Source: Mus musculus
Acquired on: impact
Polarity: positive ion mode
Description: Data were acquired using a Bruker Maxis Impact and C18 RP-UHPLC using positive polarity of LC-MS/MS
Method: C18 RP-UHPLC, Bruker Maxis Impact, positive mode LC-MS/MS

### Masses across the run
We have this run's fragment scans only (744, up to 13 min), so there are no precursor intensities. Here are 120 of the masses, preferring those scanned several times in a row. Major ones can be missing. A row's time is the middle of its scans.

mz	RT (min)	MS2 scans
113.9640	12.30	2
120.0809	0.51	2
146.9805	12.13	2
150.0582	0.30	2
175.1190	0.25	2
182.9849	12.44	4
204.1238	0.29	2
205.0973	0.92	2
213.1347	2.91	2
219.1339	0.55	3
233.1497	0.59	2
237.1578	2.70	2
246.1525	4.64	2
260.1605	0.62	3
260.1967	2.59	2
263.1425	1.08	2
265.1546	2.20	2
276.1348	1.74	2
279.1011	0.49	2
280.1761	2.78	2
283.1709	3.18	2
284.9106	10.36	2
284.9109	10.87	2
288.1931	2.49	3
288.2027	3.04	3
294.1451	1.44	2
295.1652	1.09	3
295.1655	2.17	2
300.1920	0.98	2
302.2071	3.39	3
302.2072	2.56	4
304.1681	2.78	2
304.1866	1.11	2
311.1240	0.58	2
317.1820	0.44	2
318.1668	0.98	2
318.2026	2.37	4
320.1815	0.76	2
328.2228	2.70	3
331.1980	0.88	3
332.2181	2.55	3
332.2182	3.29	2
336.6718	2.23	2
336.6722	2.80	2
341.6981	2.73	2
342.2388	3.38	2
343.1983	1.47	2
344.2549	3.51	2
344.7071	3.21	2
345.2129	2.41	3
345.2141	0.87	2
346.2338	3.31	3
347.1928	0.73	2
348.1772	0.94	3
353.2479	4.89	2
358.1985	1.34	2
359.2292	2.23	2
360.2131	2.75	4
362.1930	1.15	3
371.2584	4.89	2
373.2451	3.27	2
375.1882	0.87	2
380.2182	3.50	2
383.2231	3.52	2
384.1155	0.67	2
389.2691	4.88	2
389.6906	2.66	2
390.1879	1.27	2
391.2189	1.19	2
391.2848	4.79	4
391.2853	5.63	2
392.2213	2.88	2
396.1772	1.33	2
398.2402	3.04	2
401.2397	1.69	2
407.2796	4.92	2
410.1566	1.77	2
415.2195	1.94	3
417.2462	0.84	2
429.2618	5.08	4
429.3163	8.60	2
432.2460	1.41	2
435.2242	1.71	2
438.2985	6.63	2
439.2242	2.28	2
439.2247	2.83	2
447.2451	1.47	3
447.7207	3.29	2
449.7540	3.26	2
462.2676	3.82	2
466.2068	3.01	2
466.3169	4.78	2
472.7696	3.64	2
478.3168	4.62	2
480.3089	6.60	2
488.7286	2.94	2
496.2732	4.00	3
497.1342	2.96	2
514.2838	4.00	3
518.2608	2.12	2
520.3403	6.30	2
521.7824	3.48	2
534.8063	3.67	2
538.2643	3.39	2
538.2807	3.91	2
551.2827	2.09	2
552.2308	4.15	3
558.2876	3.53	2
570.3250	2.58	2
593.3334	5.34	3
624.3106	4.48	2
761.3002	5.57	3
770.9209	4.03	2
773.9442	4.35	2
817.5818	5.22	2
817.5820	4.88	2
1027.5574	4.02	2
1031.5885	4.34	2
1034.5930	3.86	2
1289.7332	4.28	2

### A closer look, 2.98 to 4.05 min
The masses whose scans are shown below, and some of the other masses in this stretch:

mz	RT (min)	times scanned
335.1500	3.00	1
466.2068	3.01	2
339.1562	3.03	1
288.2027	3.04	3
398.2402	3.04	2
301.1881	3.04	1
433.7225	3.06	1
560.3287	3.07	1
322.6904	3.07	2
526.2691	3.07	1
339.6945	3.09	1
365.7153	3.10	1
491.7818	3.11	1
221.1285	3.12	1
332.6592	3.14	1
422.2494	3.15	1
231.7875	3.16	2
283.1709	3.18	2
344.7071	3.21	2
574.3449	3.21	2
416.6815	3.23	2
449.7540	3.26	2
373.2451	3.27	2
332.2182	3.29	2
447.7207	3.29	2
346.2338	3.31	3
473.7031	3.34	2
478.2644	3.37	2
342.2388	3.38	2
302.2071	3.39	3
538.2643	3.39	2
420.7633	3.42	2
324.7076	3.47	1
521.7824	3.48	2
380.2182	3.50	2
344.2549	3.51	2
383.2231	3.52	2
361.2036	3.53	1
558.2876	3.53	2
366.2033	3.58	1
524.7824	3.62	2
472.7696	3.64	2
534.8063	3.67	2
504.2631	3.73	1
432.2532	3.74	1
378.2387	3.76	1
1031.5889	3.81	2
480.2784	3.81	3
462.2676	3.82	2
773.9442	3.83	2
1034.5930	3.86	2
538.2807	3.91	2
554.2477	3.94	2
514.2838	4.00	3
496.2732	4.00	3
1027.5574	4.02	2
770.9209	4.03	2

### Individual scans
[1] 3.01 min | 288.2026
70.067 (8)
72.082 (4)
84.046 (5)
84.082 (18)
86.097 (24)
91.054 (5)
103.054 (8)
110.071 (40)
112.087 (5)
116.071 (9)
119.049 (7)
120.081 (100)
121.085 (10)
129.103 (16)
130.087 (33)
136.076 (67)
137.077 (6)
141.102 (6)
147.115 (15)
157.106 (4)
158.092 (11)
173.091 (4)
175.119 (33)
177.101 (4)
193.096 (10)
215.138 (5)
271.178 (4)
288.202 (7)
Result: Ranked ion formulas (unconfirmed): C12H26N5O3+ 0.51. Top candidate: [M+H]+ of C12H25N5O3. Under C12H26N5O3+: assigned product ions: 175.119 C6H15N4O2+, 158.092 C6H12N3O2+, 141.102 C7H13N2O+, 136.076 C8H10NO+, 130.087 C6H12NO2+, 119.049 C8H7O+, 116.071 C5H10NO2+, 112.087 C5H10N3+, 110.071 C5H8N3+, 103.054 C8H7+, 91.054 C7H7+, 84.082 C5H10N+. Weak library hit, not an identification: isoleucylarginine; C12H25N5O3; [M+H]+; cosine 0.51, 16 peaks.

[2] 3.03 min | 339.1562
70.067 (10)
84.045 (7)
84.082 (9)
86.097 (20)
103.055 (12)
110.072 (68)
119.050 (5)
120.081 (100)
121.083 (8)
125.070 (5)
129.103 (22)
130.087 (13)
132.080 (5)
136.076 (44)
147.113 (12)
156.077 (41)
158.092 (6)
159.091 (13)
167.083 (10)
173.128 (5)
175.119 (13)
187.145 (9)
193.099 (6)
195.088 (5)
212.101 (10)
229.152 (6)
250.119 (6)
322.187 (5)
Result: Mass differences fit C8H13NO5 to 136.076. Low-mass fragments fit 159.091 C10H11N2+, 158.092 C6H12N3O2+, 156.077 C6H10N3O2+, 147.113 C6H15N2O2+, 136.076 C8H10NO+, 130.087 C6H12NO2+, 110.072 C5H8N3+.

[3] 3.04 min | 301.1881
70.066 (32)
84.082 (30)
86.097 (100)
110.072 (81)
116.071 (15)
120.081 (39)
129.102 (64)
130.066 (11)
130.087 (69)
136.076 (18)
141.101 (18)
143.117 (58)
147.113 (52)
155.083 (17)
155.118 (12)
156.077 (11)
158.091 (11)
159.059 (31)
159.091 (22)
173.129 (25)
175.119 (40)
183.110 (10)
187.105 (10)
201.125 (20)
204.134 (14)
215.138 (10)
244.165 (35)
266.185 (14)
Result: Low-mass fragments fit 173.129 C8H17N2O2+, 156.077 C6H10N3O2+, 155.118 C8H15N2O+, 147.113 C6H15N2O2+, 136.076 C8H10NO+, 130.087 C6H12NO2+, 116.071 C5H10NO2+.

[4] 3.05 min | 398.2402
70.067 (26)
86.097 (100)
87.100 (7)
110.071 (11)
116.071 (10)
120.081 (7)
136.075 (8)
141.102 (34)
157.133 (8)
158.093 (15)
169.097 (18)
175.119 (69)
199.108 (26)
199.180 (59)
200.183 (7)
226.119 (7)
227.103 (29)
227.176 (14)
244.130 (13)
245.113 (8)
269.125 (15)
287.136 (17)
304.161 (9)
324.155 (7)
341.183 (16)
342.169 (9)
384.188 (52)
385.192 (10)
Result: Low-mass fragments fit 157.133 C8H17N2O+, 141.102 C7H13N2O+, 116.071 C5H10NO2+, 110.071 C5H8N3+.

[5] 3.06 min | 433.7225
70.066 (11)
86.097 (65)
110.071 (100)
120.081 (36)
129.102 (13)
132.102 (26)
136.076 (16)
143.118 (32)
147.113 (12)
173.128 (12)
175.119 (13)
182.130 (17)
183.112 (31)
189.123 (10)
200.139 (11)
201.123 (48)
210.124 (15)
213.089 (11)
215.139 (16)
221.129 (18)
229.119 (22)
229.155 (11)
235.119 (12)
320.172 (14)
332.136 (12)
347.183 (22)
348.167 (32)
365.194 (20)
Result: Low-mass fragments fit 173.128 C8H17N2O2+, 147.113 C6H15N2O2+, 143.118 C7H15N2O+, 136.076 C8H10NO+, 132.102 C6H14NO2+, 110.071 C5H8N3+.

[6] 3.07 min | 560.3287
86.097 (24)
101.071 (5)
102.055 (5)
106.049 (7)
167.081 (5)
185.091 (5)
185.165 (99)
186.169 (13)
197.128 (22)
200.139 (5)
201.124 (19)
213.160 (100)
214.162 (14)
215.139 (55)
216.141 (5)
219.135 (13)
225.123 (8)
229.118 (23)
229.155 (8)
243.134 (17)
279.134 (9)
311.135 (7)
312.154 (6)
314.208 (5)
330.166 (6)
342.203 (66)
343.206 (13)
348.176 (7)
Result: [M+H]+ of C25H45N5O9; a weak lead is CCC(C)C(NC(=O)C(NC(=O)C(CC(C)C)NC(=O)C(N)CCC(=O)O)C(C)C)C(=O)NC(CO)C(=O)O or something close to it. (p = 0.52).
Assigned peaks: 86.097 = C5H12N+ | 101.071 = C4H9N2O+ | 102.055 = C4H8NO2+ | 106.049 = C3H8NO3+ | 167.081 = C8H11N2O2+ | 185.165 = C10H21N2O+ | 197.128 = C10H17N2O2+ | 200.139 = C9H18N3O2+ | 201.124 = C9H17N2O3+ | 213.160 = C11H21N2O2+ | 215.139 = C10H19N2O3+ | 219.135 = C9H19N2O4+ | 225.123 = C11H17N2O3+ | 229.118 = C10H17N2O4+ | 229.155 = C11H21N2O3+ | 243.134 = C11H19N2O4+ | 279.134 = C14H19N2O4+ | 314.208 = C15H28N3O4+ | 330.166 = C14H24N3O6+ | 342.203 = C16H28N3O5+ | 348.176 = C14H26N3O7+

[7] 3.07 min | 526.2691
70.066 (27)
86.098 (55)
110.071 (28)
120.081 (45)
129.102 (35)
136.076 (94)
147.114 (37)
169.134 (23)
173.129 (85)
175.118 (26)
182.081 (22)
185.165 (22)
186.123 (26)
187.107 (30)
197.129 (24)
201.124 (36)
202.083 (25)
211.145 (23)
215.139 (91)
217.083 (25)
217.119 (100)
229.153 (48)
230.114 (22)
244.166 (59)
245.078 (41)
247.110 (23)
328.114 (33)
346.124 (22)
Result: Low-mass fragments fit 173.129 C8H17N2O2+, 136.076 C8H10NO+, 110.071 C5H8N3+.

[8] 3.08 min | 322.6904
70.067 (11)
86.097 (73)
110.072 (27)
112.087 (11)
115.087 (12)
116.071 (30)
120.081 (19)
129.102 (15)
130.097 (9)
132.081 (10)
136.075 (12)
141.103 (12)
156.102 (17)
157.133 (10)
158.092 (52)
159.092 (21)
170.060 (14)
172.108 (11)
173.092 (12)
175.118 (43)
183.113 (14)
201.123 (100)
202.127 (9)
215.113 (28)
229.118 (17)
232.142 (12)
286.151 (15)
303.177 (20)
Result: Low-mass fragments fit 116.071 C5H10NO2+, 115.087 C5H11N2O+, 112.087 C5H10N3+.

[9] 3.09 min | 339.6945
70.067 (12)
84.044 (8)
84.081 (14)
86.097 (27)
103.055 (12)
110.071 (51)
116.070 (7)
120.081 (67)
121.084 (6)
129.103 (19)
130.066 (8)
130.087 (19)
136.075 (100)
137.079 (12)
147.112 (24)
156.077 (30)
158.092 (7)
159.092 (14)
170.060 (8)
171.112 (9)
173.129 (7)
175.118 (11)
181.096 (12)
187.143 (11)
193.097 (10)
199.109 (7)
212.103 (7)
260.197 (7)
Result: Low-mass fragments fit 136.075 C8H10NO+, 130.087 C6H12NO2+, 116.070 C5H10NO2+, 110.071 C5H8N3+, 103.055 C8H7+, 86.097 C5H12N+.

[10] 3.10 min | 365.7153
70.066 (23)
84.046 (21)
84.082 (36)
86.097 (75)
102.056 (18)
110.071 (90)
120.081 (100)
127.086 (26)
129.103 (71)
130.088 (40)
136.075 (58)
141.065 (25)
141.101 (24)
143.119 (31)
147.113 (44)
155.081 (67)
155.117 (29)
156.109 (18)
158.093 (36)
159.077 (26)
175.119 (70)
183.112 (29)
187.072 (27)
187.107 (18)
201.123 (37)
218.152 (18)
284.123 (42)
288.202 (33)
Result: Low-mass fragments fit 158.093 C6H12N3O2+, 155.117 C8H15N2O+, 155.081 C7H11N2O2+, 147.113 C6H15N2O2+, 141.065 C6H9N2O2+, 110.071 C5H8N3+.

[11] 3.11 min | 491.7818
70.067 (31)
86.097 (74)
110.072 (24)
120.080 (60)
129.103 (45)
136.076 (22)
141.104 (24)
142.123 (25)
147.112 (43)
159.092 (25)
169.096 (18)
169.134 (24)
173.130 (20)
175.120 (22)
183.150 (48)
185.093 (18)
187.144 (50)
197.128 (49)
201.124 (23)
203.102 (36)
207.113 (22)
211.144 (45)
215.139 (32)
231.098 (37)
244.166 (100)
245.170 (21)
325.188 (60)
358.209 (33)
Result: Low-mass fragments fit 169.134 C9H17N2O+, 159.092 C10H11N2+, 147.112 C6H15N2O2+, 142.123 C8H16NO+, 136.076 C8H10NO+.

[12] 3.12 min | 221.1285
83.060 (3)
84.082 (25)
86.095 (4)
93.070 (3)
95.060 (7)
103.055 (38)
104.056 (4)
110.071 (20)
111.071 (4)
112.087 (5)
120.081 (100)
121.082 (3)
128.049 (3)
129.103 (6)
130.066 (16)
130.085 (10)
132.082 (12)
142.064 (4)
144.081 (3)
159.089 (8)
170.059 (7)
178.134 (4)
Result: Tentative composition C12H17N2O2+. This spectrum alone may not be enough to confirm it. (p = 0.84).
Assigned peaks: 84.082 = C5H10N+ (loss of C7H7NO2) | 95.060 = C5H7N2+ (loss of C7H10O2) | 103.055 = C8H7+ (loss of C4H10N2O2) | 130.066 = C9H8N+ (loss of C3H9NO2) | 130.085 = C6H12NO2+ (loss of C6H5N)

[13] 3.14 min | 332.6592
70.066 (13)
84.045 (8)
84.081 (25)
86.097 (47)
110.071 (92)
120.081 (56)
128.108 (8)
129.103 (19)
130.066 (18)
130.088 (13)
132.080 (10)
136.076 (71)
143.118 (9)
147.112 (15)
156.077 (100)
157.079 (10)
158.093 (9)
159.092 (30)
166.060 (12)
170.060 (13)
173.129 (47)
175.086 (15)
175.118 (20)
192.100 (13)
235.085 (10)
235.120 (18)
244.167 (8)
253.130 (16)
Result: Low-mass fragments fit 132.080 C9H10N+, 130.066 C9H8N+, 110.071 C5H8N3+, 86.097 C5H12N+, 84.081 C5H10N+.

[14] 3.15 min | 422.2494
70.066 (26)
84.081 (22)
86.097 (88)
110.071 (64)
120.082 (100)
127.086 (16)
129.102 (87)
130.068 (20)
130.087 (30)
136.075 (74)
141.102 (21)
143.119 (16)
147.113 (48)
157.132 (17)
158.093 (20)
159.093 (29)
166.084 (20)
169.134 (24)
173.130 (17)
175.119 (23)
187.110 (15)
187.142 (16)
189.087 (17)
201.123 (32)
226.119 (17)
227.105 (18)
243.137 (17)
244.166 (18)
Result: Low-mass fragments fit 169.134 C9H17N2O+, 147.113 C6H15N2O2+, 141.102 C7H13N2O+, 130.087 C6H12NO2+, 110.071 C5H8N3+, 86.097 C5H12N+, 84.081 C5H10N+, 70.066 C4H8N+.

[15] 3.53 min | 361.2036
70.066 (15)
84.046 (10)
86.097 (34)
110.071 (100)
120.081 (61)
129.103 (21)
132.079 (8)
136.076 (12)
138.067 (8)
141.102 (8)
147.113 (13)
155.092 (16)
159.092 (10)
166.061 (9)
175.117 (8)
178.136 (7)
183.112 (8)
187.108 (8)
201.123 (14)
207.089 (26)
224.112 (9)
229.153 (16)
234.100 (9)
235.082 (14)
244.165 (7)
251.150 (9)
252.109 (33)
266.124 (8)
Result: Low-mass fragments fit 159.092 C10H11N2+, 147.113 C6H15N2O2+, 138.067 C6H8N3O+, 110.071 C5H8N3+, 86.097 C5H12N+.

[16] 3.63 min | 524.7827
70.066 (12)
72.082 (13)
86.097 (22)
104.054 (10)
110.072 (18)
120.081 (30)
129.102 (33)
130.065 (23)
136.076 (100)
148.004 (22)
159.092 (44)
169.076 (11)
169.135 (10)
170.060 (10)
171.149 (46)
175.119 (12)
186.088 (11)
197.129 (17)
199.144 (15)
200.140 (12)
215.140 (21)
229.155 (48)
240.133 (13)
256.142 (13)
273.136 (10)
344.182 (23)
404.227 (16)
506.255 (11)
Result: Low-mass fragments fit 159.092 C10H11N2+, 136.076 C8H10NO+, 130.065 C9H8N+.

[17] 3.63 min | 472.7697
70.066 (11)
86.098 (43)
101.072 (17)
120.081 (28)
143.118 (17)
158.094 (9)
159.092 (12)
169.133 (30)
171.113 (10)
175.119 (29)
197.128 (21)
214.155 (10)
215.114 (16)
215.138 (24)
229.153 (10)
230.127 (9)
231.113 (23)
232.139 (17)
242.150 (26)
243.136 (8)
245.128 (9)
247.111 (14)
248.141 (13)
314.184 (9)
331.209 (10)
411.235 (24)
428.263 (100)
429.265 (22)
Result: Low-mass fragments fit 171.113 C8H15N2O2+, 169.133 C9H17N2O+, 159.092 C10H11N2+, 143.118 C7H15N2O+.

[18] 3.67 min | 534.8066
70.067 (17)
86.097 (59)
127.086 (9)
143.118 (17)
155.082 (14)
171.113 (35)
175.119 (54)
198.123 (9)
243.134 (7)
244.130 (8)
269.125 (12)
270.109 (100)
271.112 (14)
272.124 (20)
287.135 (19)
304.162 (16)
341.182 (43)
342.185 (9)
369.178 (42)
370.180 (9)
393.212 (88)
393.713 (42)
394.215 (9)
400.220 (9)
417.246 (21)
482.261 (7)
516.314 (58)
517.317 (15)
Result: Low-mass fragments fit 171.113 C8H15N2O2+, 155.082 C7H11N2O2+, 143.118 C7H15N2O+, 127.086 C6H11N2O+.

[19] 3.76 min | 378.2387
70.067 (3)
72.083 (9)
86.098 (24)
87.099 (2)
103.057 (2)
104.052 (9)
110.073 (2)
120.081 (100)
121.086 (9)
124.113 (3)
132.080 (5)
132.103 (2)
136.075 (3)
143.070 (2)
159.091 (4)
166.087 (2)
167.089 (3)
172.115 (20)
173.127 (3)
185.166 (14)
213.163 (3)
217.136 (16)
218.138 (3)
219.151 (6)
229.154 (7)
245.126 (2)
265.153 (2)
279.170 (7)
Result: Likely formula C20H31N3O4 ([M+H]+, ion C20H32N3O4+). (p = 0.93). Likely class: Polypeptides. A better scan would help confirm this.
Chance of each structure for C20H31N3O4 [M+H]+: Val-Leu-Phe, CC(C)CC(NC(=O)C(N)C(C)C)C(=O)NC(Cc1ccccc1)C(=O)O, p=0.17 | Val-Ile-Phe, CCC(C)C(NC(=O)C(N)C(C)C)C(=O)NC(Cc1ccccc1)C(=O)O, p=0.07 | not listed, p=0.76
Assigned peaks: 132.080 = C9H10N+ | 159.091 = C10H11N2+ | 229.154 = C11H21N2O3+ (loss of C9H11NO) | 279.170 = C15H23N2O3+ (loss of C5H9NO)

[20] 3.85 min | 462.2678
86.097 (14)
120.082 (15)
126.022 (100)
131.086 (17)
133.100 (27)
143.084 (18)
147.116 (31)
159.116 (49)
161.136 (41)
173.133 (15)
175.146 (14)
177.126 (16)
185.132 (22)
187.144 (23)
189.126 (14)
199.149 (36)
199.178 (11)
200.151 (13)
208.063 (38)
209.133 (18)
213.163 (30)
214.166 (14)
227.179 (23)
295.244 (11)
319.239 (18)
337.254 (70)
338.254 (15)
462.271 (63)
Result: Low-mass fragments fit 173.133 C13H17+, 131.086 C10H11+.

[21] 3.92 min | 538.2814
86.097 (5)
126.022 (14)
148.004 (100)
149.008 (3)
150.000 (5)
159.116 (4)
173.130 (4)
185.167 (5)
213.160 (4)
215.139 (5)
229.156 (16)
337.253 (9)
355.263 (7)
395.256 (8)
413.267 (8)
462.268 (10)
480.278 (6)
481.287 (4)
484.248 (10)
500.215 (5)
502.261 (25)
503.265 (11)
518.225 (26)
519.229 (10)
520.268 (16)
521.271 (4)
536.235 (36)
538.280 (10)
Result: Likely formula C26H45NO7S ([M+Na]+, ion C26H45NNaO7S+). (p = 0.97).
Assigned peaks: 86.097 = C5H12N+ | 126.022 = C2H8NO3S+ | 159.116 = C12H15+ | 229.156 = C14H22NaO+ | 413.267 = C24H38NaO4+ (loss of C2H7NO3S) | 462.268 = C26H40NO4S+ | 480.278 = C26H42NO5S+ | 538.280 = C26H45NNaO7S+ precursor

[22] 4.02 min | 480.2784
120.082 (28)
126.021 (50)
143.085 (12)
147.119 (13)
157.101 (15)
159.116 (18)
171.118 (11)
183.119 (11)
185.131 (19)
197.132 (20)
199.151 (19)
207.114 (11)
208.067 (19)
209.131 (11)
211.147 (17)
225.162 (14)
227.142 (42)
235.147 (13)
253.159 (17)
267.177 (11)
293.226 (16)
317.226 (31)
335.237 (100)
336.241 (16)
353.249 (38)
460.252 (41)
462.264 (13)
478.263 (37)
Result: Ion formula C26H42NO5S+; adduct and structure open.

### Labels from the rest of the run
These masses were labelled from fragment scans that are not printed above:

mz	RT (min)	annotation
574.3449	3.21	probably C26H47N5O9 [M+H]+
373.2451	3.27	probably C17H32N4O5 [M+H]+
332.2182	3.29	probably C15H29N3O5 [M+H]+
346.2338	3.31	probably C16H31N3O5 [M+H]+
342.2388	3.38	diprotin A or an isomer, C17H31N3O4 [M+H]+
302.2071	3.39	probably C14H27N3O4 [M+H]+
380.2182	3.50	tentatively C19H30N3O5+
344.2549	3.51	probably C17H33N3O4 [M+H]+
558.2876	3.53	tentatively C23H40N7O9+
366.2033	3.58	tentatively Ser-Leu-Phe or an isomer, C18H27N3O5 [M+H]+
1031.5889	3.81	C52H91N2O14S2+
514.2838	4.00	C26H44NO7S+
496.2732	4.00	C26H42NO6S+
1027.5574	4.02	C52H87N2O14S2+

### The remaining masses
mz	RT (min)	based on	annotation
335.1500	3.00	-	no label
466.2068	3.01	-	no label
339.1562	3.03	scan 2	no label
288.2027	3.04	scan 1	no label
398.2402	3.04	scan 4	no label
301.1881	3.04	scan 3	no label
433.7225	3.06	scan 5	no label
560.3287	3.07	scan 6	tentatively CCC(C)C(NC(=O)C(NC(=O)C(CC(C)C)NC(=O)C(N)CCC(=O)O)C(C)C)C(=O)NC(CO)C(=O)O or an isomer, C25H45N5O9 [M+H]+
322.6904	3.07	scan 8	no label
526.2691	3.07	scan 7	no label
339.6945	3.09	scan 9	no label
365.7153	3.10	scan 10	no label
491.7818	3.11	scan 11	no label
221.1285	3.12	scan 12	tentatively C12H17N2O2+
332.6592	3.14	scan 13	no label
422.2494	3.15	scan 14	no label
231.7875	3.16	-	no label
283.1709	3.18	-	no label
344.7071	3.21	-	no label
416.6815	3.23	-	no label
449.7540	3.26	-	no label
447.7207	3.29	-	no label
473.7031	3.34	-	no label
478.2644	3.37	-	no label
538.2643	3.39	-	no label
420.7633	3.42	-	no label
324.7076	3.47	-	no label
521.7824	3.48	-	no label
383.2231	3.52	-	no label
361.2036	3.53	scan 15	no label
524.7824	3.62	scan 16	no label
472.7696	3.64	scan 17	no label
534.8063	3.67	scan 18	no label
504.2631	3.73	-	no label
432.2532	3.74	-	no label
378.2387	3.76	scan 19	probably C20H31N3O4 [M+H]+
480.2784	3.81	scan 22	probably C26H42NO5S+
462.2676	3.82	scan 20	no label
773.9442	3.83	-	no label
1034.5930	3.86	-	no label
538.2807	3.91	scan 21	probably C26H45NO7S [M+Na]+
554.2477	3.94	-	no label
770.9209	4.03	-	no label